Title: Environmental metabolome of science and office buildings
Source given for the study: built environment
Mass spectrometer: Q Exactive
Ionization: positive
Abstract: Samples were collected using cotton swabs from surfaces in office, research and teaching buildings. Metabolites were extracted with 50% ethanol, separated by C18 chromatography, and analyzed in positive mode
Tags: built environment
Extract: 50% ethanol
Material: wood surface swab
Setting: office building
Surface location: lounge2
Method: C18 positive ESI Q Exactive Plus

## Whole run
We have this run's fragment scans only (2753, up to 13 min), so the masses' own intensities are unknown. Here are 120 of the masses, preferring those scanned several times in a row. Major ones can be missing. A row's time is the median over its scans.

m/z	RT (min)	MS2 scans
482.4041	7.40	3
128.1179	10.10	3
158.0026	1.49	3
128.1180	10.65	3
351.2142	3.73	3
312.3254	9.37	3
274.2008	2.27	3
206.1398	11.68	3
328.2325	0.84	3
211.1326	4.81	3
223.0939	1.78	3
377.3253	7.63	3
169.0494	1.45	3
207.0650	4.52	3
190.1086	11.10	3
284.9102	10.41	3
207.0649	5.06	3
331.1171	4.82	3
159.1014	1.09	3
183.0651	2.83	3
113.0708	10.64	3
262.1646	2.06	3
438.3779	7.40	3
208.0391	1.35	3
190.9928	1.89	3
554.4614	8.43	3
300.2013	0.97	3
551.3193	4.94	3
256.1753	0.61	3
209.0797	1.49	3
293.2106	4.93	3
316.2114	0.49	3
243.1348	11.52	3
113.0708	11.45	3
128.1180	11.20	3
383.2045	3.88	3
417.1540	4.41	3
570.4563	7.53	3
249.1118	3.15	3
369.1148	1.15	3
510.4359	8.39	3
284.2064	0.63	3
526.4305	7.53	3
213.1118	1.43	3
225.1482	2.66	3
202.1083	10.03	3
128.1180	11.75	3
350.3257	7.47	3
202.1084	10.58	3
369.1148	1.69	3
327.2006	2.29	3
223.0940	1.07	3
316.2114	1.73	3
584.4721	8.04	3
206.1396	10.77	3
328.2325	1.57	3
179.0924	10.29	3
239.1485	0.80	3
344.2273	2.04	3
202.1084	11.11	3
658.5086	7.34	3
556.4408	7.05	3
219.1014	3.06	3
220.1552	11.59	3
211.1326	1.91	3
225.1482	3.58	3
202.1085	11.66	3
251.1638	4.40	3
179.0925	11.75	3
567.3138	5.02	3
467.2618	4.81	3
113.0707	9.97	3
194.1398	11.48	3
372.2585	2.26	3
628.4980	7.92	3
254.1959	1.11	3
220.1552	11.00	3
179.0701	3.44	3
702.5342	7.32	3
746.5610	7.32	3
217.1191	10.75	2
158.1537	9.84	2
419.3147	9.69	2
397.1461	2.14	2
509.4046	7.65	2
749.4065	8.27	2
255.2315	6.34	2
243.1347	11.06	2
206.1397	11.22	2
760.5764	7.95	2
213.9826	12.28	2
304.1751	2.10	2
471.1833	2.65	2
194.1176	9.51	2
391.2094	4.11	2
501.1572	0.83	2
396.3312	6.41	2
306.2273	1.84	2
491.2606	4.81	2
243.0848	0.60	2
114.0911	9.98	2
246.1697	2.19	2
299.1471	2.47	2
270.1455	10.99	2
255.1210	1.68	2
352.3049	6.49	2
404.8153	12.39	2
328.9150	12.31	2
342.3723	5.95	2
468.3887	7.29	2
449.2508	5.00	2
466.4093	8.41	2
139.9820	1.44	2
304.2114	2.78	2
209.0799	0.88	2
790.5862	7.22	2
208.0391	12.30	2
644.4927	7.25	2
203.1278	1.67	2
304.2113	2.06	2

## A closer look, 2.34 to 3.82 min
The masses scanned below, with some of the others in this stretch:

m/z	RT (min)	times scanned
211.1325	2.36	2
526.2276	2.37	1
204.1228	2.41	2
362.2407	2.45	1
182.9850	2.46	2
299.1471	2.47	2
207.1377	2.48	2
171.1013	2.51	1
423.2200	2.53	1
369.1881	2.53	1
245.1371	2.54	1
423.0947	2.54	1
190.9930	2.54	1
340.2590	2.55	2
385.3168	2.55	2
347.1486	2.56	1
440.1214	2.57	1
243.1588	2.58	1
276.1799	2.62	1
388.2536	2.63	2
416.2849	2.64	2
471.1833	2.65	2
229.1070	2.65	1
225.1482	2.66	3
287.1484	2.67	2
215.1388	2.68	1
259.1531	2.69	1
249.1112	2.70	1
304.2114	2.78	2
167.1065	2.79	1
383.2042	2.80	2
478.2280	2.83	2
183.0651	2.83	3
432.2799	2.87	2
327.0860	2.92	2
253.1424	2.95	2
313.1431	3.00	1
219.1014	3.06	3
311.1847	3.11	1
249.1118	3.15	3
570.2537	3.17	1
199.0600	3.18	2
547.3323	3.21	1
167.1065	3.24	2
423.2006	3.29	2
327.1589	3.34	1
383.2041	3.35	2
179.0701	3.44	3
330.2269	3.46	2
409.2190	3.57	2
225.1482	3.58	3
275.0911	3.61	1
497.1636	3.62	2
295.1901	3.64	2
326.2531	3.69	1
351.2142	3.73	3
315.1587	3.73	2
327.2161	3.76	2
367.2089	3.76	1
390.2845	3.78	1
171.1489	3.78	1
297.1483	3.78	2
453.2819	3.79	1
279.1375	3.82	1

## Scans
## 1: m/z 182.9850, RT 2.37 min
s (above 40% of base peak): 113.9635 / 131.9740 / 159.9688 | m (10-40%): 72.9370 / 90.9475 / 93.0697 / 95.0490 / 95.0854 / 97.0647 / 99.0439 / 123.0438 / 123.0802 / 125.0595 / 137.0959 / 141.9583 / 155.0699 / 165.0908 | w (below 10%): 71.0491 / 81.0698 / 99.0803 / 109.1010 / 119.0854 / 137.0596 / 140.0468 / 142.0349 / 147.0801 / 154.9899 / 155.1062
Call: Probably not a sample metabolite as such: iron adduct ion, FeC5H7N2O2+.

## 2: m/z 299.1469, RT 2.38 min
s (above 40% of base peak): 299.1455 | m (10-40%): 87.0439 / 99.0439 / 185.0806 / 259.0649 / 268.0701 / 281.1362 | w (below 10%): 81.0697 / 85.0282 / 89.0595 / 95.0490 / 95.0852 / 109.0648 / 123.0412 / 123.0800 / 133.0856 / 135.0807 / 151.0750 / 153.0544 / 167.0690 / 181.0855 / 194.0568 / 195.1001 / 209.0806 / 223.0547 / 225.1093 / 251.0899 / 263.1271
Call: Precursor loses H2O to 281.1362. Low-mass fragments fit 153.0544 C8H9O3+, 135.0807 C9H11O+, 133.0856 C6H13O3+, 123.0800 C8H11O+, 109.0648 C7H9O+, 99.0439 C5H7O2+, 95.0852 C7H11+, 95.0490 C6H7O+, 89.0595 C4H9O2+, 87.0439 C4H7O2+, 85.0282 C4H5O2+, 81.0697 C6H9+. No confident formula. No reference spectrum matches.

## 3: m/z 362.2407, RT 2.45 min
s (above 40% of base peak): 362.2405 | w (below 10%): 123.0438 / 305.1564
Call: The ion is C18H33N3NaO3+. This ion alone may not settle the call.

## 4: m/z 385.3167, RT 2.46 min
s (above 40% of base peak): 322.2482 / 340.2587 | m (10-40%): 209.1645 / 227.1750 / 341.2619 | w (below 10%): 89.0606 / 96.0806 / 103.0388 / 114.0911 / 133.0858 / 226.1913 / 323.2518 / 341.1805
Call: Precursor loses C2H7N to 340.2587. Formula candidates: C20H41N4O3+ 0.68. Top candidate: [M+H]+ of C20H40N4O3. Assuming C20H41N4O3+: fragment formulas: 340.2587 C18H34N3O3+, 322.2482 C18H32N3O2+, 227.1750 C12H23N2O2+, 209.1645 C12H21N2O+, 114.0911 C6H12NO+, 96.0806 C6H10N+. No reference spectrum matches.

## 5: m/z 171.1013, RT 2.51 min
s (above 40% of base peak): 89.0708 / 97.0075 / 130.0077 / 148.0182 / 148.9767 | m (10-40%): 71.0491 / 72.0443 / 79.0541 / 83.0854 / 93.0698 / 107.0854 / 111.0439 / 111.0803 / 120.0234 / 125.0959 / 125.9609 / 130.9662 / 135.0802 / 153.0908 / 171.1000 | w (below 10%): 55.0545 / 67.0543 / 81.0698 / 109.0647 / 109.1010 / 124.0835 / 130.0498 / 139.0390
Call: Likely formula C9H14O3 ([M+H]+, ion C9H15O3+).

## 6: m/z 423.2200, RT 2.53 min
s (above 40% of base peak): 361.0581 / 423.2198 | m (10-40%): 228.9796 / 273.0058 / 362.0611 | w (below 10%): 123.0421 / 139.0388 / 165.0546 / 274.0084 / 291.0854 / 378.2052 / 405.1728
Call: Tentative composition C17H36NaO10+. This ion alone may not settle the call. Some main peaks are unassigned, so the spectrum may be mixed.

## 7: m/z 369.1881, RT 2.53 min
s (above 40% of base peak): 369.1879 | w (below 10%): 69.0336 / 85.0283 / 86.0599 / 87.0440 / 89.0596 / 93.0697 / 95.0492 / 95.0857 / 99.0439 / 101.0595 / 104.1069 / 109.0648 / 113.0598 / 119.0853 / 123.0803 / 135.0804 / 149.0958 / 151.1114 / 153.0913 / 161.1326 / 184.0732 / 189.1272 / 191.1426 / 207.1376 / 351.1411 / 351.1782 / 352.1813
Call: Precursor loses H2O to 351.1782. Low-mass fragments fit 161.1326 C12H17+, 153.0913 C9H13O2+, 151.1114 C10H15O+, 149.0958 C10H13O+, 135.0804 C9H11O+, 123.0803 C8H11O+, 119.0853 C9H11+, 113.0598 C6H9O2+, 109.0648 C7H9O+, 104.1069 C5H14NO+, 101.0595 C5H9O2+, 99.0439 C5H7O2+, 95.0857 C7H11+, 95.0492 C6H7O+, 93.0697 C7H9+, 89.0596 C4H9O2+, 87.0440 C4H7O2+, 86.0599 C4H8NO+, 85.0283 C4H5O2+, 69.0336 C4H5O+. No confident formula. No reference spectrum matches.

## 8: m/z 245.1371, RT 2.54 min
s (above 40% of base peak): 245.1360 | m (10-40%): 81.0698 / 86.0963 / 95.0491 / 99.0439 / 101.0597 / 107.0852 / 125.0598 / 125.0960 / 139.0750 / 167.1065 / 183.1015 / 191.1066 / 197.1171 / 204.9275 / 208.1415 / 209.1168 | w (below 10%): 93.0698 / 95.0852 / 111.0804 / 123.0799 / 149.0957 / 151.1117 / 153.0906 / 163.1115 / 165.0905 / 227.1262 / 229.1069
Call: Precursor loses H2O to 227.1262, 2 H2O to 209.1168, 3 H2O to 191.1066. Low-mass fragments fit 151.1117 C10H15O+, 125.0960 C8H13O+, 125.0598 C7H9O2+, 123.0799 C8H11O+, 111.0804 C7H11O+, 107.0852 C8H11+, 101.0597 C5H9O2+, 99.0439 C5H7O2+, 95.0852 C7H11+, 95.0491 C6H7O+, 93.0698 C7H9+, 86.0963 C5H12N+, 81.0698 C6H9+. No confident formula. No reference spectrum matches.

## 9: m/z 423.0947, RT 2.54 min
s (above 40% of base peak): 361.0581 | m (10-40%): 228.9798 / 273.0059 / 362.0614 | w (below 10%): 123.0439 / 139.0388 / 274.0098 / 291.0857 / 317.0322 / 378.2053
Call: [M+H]+ of C16H22O11S, probably O=C(OCCOCCO)c1cc(C(=O)OCCOCCO)cc(S(=O)(=O)O)c1. Class: Benzene and substituted derivatives.
Assigned peaks:
  123.0439 C7H7O2+
  139.0388 C7H7O3+
  228.9798 C8H5O6S+
  273.0059 C10H9O7S+
  361.0581 C14H17O9S+ (piece *CCOC(=O)c1cc(C(=O)OCCOCCO)cc(S(=O)(=O)O)c1)
Candidates for C16H22O11S [M+H]+, with the chance of each:
  O=C(OCCOCCO)c1cc(C(=O)OCCOCCO)cc(S(=O)(=O)O)c1, p=0.74
  not listed, p=0.26

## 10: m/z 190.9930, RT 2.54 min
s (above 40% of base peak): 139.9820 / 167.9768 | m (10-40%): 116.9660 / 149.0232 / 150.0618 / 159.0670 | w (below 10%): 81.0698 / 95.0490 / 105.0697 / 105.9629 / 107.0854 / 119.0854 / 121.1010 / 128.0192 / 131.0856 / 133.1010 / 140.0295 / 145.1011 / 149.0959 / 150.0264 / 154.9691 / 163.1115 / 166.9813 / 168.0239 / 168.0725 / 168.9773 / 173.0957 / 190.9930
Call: Likely inorganic or metal-containing ion.

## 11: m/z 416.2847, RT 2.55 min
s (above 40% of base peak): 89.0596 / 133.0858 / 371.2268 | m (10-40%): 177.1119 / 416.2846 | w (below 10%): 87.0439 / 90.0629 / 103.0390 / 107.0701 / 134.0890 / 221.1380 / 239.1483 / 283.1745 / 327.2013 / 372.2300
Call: Likely formula C18H38O9 ([M+NH4]+, ion C18H42NO9+). Class: Organooxygen compounds.
Assigned peaks:
  87.0439 C4H7O2+
  89.0596 C4H9O2+
  103.0390 C4H7O3+
  133.0858 C6H13O3+
  177.1119 C8H17O4+
  221.1380 C10H21O5+
  283.1745 C12H27O7+
  327.2013 C14H31O8+ (loss of C4H11NO)
  371.2268 C16H35O9+ (loss of C2H7N)
  416.2846 C18H42NO9+ (precursor)
Candidates for C18H38O9 [M+NH4]+, with the chance of each:
  3,6,9,12,15,18,21,24-octaoxahexacosan-1-ol, CCOCCOCCOCCOCCOCCOCCOCCOCCO, p=0.41
  not listed, p=0.59

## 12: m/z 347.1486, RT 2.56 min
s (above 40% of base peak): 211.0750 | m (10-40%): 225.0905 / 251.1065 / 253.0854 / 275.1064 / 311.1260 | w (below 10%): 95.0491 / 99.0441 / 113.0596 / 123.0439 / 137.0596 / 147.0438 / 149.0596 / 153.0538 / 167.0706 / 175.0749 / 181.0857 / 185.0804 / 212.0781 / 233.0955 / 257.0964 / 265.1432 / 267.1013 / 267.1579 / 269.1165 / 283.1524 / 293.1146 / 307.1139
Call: [M+H]+ of C19H22O6; a weak lead is Oc1ccc2cc1-c1cc(ccc1O)CC(O)C(O)CC(O)C(O)C2 or something close to it.
Assigned peaks:
  99.0441 C5H7O2+
  113.0596 C6H9O2+
  137.0596 C8H9O2+
  167.0706 C9H11O3+
  175.0749 C11H11O2+
  181.0857 C10H13O3+
  185.0804 C9H13O4+
  211.0750 C14H11O2+
  225.0905 C15H13O2+
  251.1065 C17H15O2+
  253.0854 C16H13O3+
  257.0964 C19H13O+
  269.1165 C17H17O3+ (loss of C2H6O3)
  275.1064 C19H15O2+
Candidates for C19H22O6 [M+H]+, with the chance of each:
  Oc1ccc2cc1-c1cc(ccc1O)CC(O)C(O)CC(O)C(O)C2, p=0.35
  Oc1ccc2cc1-c1cc(ccc1O)CC(O)C(O)C(O)CC(O)C2, p=0.08
  not listed, p=0.57

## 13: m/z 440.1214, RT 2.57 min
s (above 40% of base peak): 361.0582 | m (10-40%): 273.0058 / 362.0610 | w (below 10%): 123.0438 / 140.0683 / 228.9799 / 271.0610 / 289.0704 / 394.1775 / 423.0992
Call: Comes out with scan 9, and the two masses fit one molecule, C16H22O11S, as [M+H]+ there and [M+NH4]+ here. [M+NH4]+ of C16H22O11S, probably O=C(OCCOCCO)c1cc(C(=O)OCCOCCO)cc(S(=O)(=O)O)c1.
Assigned peaks:
  123.0438 C7H7O2+
  228.9799 C8H5O6S+
  361.0582 C14H17O9S+ (piece *CCOC(=O)c1cc(C(=O)OCCOCCO)cc(S(=O)(=O)O)c1)
Candidates for C16H22O11S [M+NH4]+, with the chance of each:
  O=C(OCCOCCO)c1cc(C(=O)OCCOCCO)cc(S(=O)(=O)O)c1, p=0.74
  not listed, p=0.26

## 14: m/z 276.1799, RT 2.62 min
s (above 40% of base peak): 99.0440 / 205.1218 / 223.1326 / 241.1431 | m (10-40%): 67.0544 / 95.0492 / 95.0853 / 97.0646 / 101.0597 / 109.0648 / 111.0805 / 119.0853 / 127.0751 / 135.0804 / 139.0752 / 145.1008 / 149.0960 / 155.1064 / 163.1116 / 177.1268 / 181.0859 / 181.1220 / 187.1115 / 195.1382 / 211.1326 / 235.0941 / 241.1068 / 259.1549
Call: The ion is C13H26NO5+.
Assigned peaks:
  67.0544 C5H7+
  95.0492 C6H7O+
  95.0853 C7H11+
  97.0646 C6H9O+
  99.0440 C5H7O2+
  101.0597 C5H9O2+
  109.0648 C7H9O+
  111.0805 C7H11O+
  119.0853 C9H11+
  127.0751 C7H11O2+
  135.0804 C9H11O+
  139.0752 C8H11O2+
  145.1008 C11H13+
  149.0960 C10H13O+
  155.1064 C9H15O2+
  163.1116 C11H15O+
  177.1268 C12H17O+
  181.0859 C10H13O3+
  181.1220 C11H17O2+
  187.1115 C13H15O+
  195.1382 C12H19O2+
  205.1218 C13H17O2+
  211.1326 C12H19O3+
  223.1326 C13H19O3+ (loss of 2 H2O + NH3)
  241.1431 C13H21O4+ (loss of H2O + NH3)

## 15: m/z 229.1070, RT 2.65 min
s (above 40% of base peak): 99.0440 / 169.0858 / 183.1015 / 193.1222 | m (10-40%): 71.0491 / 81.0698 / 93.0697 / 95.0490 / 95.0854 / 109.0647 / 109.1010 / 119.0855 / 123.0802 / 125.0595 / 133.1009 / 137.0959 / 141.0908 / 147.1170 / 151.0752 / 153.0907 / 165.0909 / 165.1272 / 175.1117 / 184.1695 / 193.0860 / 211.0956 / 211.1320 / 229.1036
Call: Likely formula C11H16O5 ([M+H]+, ion C11H17O5+).
Assigned peaks:
  71.0491 C4H7O+
  81.0698 C6H9+
  93.0697 C7H9+
  95.0490 C6H7O+
  95.0854 C7H11+
  99.0440 C5H7O2+
  109.0647 C7H9O+
  109.1010 C8H13+
  119.0855 C9H11+
  123.0802 C8H11O+
  125.0595 C7H9O2+
  133.1009 C10H13+ (loss of CH4O5)
  137.0959 C9H13O+ (loss of C2H4O4)
  141.0908 C8H13O2+ (loss of C3H4O3)
  151.0752 C9H11O2+ (loss of C2H6O3)
  153.0907 C9H13O2+ (loss of C2H4O3)
  165.0909 C10H13O2+ (loss of CH2O2 + H2O)
  169.0858 C9H13O3+ (loss of C2H4O2)
  183.1015 C10H15O3+ (loss of CH2O2)
  193.0860 C11H13O3+ (loss of 2 H2O)
  211.0956 C11H15O4+ (loss of H2O)

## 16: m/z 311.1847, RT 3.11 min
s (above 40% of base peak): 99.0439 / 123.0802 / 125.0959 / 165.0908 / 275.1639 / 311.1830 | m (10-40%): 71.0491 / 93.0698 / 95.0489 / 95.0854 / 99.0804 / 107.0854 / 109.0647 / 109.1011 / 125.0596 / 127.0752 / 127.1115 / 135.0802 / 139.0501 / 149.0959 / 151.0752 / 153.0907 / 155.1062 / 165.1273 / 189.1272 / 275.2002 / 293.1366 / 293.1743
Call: Tentative composition C17H27O5+.
Assigned peaks:
  71.0491 C4H7O+
  93.0698 C7H9+
  95.0489 C6H7O+
  95.0854 C7H11+
  99.0439 C5H7O2+
  99.0804 C6H11O+
  107.0854 C8H11+
  109.0647 C7H9O+
  109.1011 C8H13+
  123.0802 C8H11O+
  125.0596 C7H9O2+
  125.0959 C8H13O+
  127.0752 C7H11O2+
  127.1115 C8H15O+
  135.0802 C9H11O+
  149.0959 C10H13O+
  151.0752 C9H11O2+
  153.0907 C9H13O2+
  155.1062 C9H15O2+
  165.0908 C10H13O2+
  165.1273 C11H17O+
  189.1272 C13H17O+
  275.1639 C17H23O3+ (loss of 2 H2O)
  293.1743 C17H25O4+ (loss of H2O)
  311.1830 C17H27O5+ (precursor)

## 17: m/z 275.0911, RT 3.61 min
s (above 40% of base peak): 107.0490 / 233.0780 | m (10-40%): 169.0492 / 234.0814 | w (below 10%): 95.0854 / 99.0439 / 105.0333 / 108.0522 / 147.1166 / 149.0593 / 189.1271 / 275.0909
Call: [M+H]+ of C15H14O5, probably phloretin, O=C(CCc1ccc(O)cc1)c1c(O)cc(O)cc1O. Class: Linear 1,3-diarylpropanoids.
Assigned peaks:
  107.0490 C7H7O+ hydroxybenzyl
  169.0492 C8H9O4+ (piece *CC(=O)c1c(O)cc(O)cc1O)
  275.0909 C15H15O5+ (precursor)
Candidates for C15H14O5 [M+H]+, with the chance of each:
  phloretin, O=C(CCc1ccc(O)cc1)c1c(O)cc(O)cc1O, p=0.89
  not listed, p=0.11

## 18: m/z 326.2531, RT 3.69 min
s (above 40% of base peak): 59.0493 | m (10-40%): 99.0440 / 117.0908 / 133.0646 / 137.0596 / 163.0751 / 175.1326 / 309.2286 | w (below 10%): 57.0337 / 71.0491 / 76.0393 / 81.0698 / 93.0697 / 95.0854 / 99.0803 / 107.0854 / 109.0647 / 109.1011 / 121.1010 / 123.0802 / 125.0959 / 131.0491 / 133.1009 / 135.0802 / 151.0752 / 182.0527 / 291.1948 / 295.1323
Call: [M+NH4]+ of C15H32O6; probably PPG (5), CC(O)COC(C)COC(C)COC(C)COC(C)CO or a near isomer. Class: Organooxygen compounds.
Assigned peaks:
  57.0337 C3H5O+
  59.0493 C3H7O+
  71.0491 C4H7O+
  81.0698 C6H9+
  93.0697 C7H9+
  95.0854 C7H11+
  99.0440 C5H7O2+
  99.0803 C6H11O+
  107.0854 C8H11+
  109.0647 C7H9O+
  109.1011 C8H13+
  117.0908 C6H13O2+
  121.1010 C9H13+
  123.0802 C8H11O+
  125.0959 C8H13O+
  133.0646 C9H9O+
  133.1009 C10H13+
  135.0802 C9H11O+
  137.0596 C8H9O2+
  151.0752 C9H11O2+
  175.1326 C9H19O3+
Candidates for C15H32O6 [M+NH4]+, with the chance of each:
  PPG (5), CC(O)COC(C)COC(C)COC(C)COC(C)CO, p=0.27
  OCCCOCCCOCCCOCCCOCCCO, p=0.15
  not listed, p=0.58

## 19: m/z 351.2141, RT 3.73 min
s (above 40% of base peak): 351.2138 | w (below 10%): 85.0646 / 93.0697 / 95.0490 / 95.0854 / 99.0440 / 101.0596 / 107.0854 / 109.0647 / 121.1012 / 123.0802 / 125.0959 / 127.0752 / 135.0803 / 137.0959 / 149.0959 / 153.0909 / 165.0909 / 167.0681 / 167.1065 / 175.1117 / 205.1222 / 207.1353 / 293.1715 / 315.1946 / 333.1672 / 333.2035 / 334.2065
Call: Tentative composition C18H32NaO5+.
Assigned peaks:
  85.0646 C5H9O+
  93.0697 C7H9+
  95.0490 C6H7O+
  95.0854 C7H11+
  99.0440 C5H7O2+
  101.0596 C5H9O2+
  107.0854 C8H11+
  109.0647 C7H9O+
  121.1012 C9H13+
  123.0802 C8H11O+
  125.0959 C8H13O+
  127.0752 C7H11O2+
  135.0803 C9H11O+
  137.0959 C9H13O+
  149.0959 C10H13O+
  153.0909 C9H13O2+
  165.0909 C10H13O2+
  167.0681 C7H12NaO3+
  167.1065 C10H15O2+
  175.1117 C12H15O+
  207.1353 C11H20NaO2+
  293.1715 C15H26NaO4+ (loss of C3H6O)
  333.2035 C18H30NaO4+ (loss of H2O)
  351.2138 C18H32NaO5+ (precursor)

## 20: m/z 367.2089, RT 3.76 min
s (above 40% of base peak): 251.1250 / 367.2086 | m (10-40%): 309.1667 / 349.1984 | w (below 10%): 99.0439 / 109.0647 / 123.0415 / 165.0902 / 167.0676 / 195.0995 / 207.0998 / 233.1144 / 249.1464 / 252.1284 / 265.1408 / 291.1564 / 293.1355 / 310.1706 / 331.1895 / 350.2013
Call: Likely formula C18H32O6 ([M+Na]+, ion C18H32NaO6+).
Assigned peaks:
  99.0439 C5H7O2+
  167.0676 C7H12NaO3+
  233.1144 C12H18NaO3+
  251.1250 C12H20NaO4+
  265.1408 C13H22NaO4+
  291.1564 C15H24NaO4+ (loss of C3H8O2)
  293.1355 C14H22NaO5+ (loss of C4H10O)
  309.1667 C15H26NaO5+ (loss of C3H6O)
  349.1984 C18H30NaO5+ (loss of H2O)
  367.2086 C18H32NaO6+ (precursor)

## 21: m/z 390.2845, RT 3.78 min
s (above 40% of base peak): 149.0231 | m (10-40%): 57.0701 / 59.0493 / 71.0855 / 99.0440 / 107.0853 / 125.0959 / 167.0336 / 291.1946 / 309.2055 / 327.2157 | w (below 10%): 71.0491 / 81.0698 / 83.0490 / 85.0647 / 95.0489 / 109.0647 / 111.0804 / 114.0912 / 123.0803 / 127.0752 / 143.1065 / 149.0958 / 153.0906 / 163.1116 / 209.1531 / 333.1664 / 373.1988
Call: The ion is C20H40NO6+. This scan alone may not settle the call.
Assigned peaks:
  57.0701 C4H9+
  59.0493 C3H7O+
  71.0491 C4H7O+
  71.0855 C5H11+
  81.0698 C6H9+
  83.0490 C5H7O+
  85.0647 C5H9O+
  95.0489 C6H7O+
  99.0440 C5H7O2+
  107.0853 C8H11+
  109.0647 C7H9O+
  111.0804 C7H11O+
  123.0803 C8H11O+
  125.0959 C8H13O+
  127.0752 C7H11O2+
  143.1065 C8H15O2+
  149.0231 C8H5O3+
  149.0958 C10H13O+
  153.0906 C9H13O2+
  163.1116 C11H15O+
  167.0336 C8H7O4+
  209.1531 C13H21O2+
  291.1946 C18H27O3+
  309.2055 C18H29O4+
  327.2157 C18H31O5+

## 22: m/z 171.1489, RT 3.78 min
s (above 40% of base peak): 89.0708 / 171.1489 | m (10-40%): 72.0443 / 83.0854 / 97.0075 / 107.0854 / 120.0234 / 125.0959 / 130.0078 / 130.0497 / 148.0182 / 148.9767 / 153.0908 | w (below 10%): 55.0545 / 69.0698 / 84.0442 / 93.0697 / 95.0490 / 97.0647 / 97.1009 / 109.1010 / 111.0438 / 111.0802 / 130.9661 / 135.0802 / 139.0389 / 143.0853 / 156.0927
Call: Likely formula C9H18N2O ([M+H]+, ion C9H19N2O+).
Assigned peaks:
  55.0545 C4H7+
  69.0698 C5H9+
  72.0443 C3H6NO+ (loss of C6H13N)
  83.0854 C6H11+ (loss of C3H8N2O)
  84.0442 C4H6NO+ (loss of C5H13N)
  89.0708 C3H9N2O+ (loss of C6H10)
  93.0697 C7H9+
  97.0647 C6H9O+ (loss of C3H10N2)
  97.1009 C7H13+ (loss of C2H6N2O)
  107.0854 C8H11+
  109.1010 C8H13+ (loss of CH6N2O)
  111.0802 C7H11O+ (loss of C2H8N2)
  125.0959 C8H13O+ (loss of CH6N2)
  171.1489 C9H19N2O+ (precursor)

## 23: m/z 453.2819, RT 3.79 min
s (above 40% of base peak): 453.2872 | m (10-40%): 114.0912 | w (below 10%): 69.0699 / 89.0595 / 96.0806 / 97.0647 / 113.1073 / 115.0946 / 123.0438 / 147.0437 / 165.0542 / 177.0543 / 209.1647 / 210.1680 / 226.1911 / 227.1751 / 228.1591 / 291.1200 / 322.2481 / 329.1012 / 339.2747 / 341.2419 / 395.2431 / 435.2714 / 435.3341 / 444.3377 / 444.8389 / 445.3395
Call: Precursor loses H2O to 435.2714. Low-mass fragments fit 123.0438 C7H7O2+, 114.0912 C6H12NO+, 113.1073 C6H13N2+, 96.0806 C6H10N+. Formula candidates: C21H37N6O5+ 0.19. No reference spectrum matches.

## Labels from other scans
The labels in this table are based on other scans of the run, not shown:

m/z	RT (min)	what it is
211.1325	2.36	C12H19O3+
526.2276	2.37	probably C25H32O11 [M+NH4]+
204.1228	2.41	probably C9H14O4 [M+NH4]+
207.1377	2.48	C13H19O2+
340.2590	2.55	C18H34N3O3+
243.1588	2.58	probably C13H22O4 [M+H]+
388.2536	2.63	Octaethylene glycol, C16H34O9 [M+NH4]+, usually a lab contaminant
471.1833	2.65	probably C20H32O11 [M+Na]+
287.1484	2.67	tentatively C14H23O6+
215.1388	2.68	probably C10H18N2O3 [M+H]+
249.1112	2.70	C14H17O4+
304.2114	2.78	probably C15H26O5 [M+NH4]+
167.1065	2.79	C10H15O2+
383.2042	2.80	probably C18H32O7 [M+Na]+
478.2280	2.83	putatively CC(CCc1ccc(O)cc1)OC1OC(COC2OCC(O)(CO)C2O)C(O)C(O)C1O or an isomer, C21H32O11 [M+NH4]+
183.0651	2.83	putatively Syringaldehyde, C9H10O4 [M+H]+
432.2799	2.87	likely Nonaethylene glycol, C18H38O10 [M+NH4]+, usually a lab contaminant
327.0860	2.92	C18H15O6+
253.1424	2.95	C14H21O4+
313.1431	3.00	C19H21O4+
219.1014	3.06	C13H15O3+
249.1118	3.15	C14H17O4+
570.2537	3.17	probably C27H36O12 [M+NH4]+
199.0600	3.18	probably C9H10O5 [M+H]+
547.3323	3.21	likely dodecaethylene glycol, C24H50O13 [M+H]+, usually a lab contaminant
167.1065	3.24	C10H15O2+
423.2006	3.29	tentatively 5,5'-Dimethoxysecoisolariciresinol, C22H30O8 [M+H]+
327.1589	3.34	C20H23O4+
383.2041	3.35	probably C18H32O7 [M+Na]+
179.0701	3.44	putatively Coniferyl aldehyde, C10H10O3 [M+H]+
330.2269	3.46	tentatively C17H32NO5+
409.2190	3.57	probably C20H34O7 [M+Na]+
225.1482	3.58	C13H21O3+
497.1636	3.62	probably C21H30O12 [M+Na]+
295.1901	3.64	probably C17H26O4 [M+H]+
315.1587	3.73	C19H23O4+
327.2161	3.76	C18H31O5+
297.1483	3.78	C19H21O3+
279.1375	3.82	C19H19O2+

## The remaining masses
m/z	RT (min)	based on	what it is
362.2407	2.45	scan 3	probably C18H33N3NaO3+
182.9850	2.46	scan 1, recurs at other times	probably an iron adduct ion (perhaps background, or a peak's tail)
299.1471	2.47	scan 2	unknown
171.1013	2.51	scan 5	probably C9H14O3 [M+H]+
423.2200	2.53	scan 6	tentatively C17H36NaO10+ (the spectrum may be mixed)
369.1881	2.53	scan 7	unknown
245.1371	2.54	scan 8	unknown
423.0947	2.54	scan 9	likely O=C(OCCOCCO)c1cc(C(=O)OCCOCCO)cc(S(=O)(=O)O)c1, C16H22O11S [M+H]+
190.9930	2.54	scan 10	probably an inorganic or metal-containing ion
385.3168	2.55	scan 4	unknown
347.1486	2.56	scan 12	tentatively Oc1ccc2cc1-c1cc(ccc1O)CC(O)C(O)CC(O)C(O)C2 or an isomer, C19H22O6 [M+H]+
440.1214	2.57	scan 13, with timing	probably [M+NH4]+ of the molecule that gives 423.0947 (C16H22O11S)
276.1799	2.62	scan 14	C13H26NO5+
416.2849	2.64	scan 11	probably C18H38O9 [M+NH4]+, in a PEG-type series, so probably a contaminant
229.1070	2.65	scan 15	probably C11H16O5 [M+H]+
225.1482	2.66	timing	probably [M+H-H2O]+ of the molecule that gives 243.1588 (C13H22O4)
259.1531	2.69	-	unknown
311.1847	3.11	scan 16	tentatively C17H27O5+
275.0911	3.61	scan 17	likely phloretin, C15H14O5 [M+H]+
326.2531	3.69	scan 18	likely PPG (5) or an isomer, C15H32O6 [M+NH4]+, usually a lab contaminant
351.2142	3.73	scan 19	tentatively C18H32NaO5+
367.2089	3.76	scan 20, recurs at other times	probably C18H32O6 [M+Na]+ (perhaps background, or a peak's tail)
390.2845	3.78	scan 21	probably C20H40NO6+
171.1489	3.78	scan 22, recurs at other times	probably C9H18N2O [M+H]+ (perhaps background, or a peak's tail)
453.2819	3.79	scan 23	unknown

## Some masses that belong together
- At 2.54 min, 2 masses probably come from one molecule, likely O=C(OCCOCCO)c1cc(C(=O)OCCOCCO)cc(S(=O)(=O)O)c1 (C16H22O11S): 423.0947 [M+H]+ and 440.1214 [M+NH4]+.
- At 2.58 min, 2 masses probably come from one molecule, C13H22O4: 243.1588 [M+H]+ and 225.1482 [M+H-H2O]+.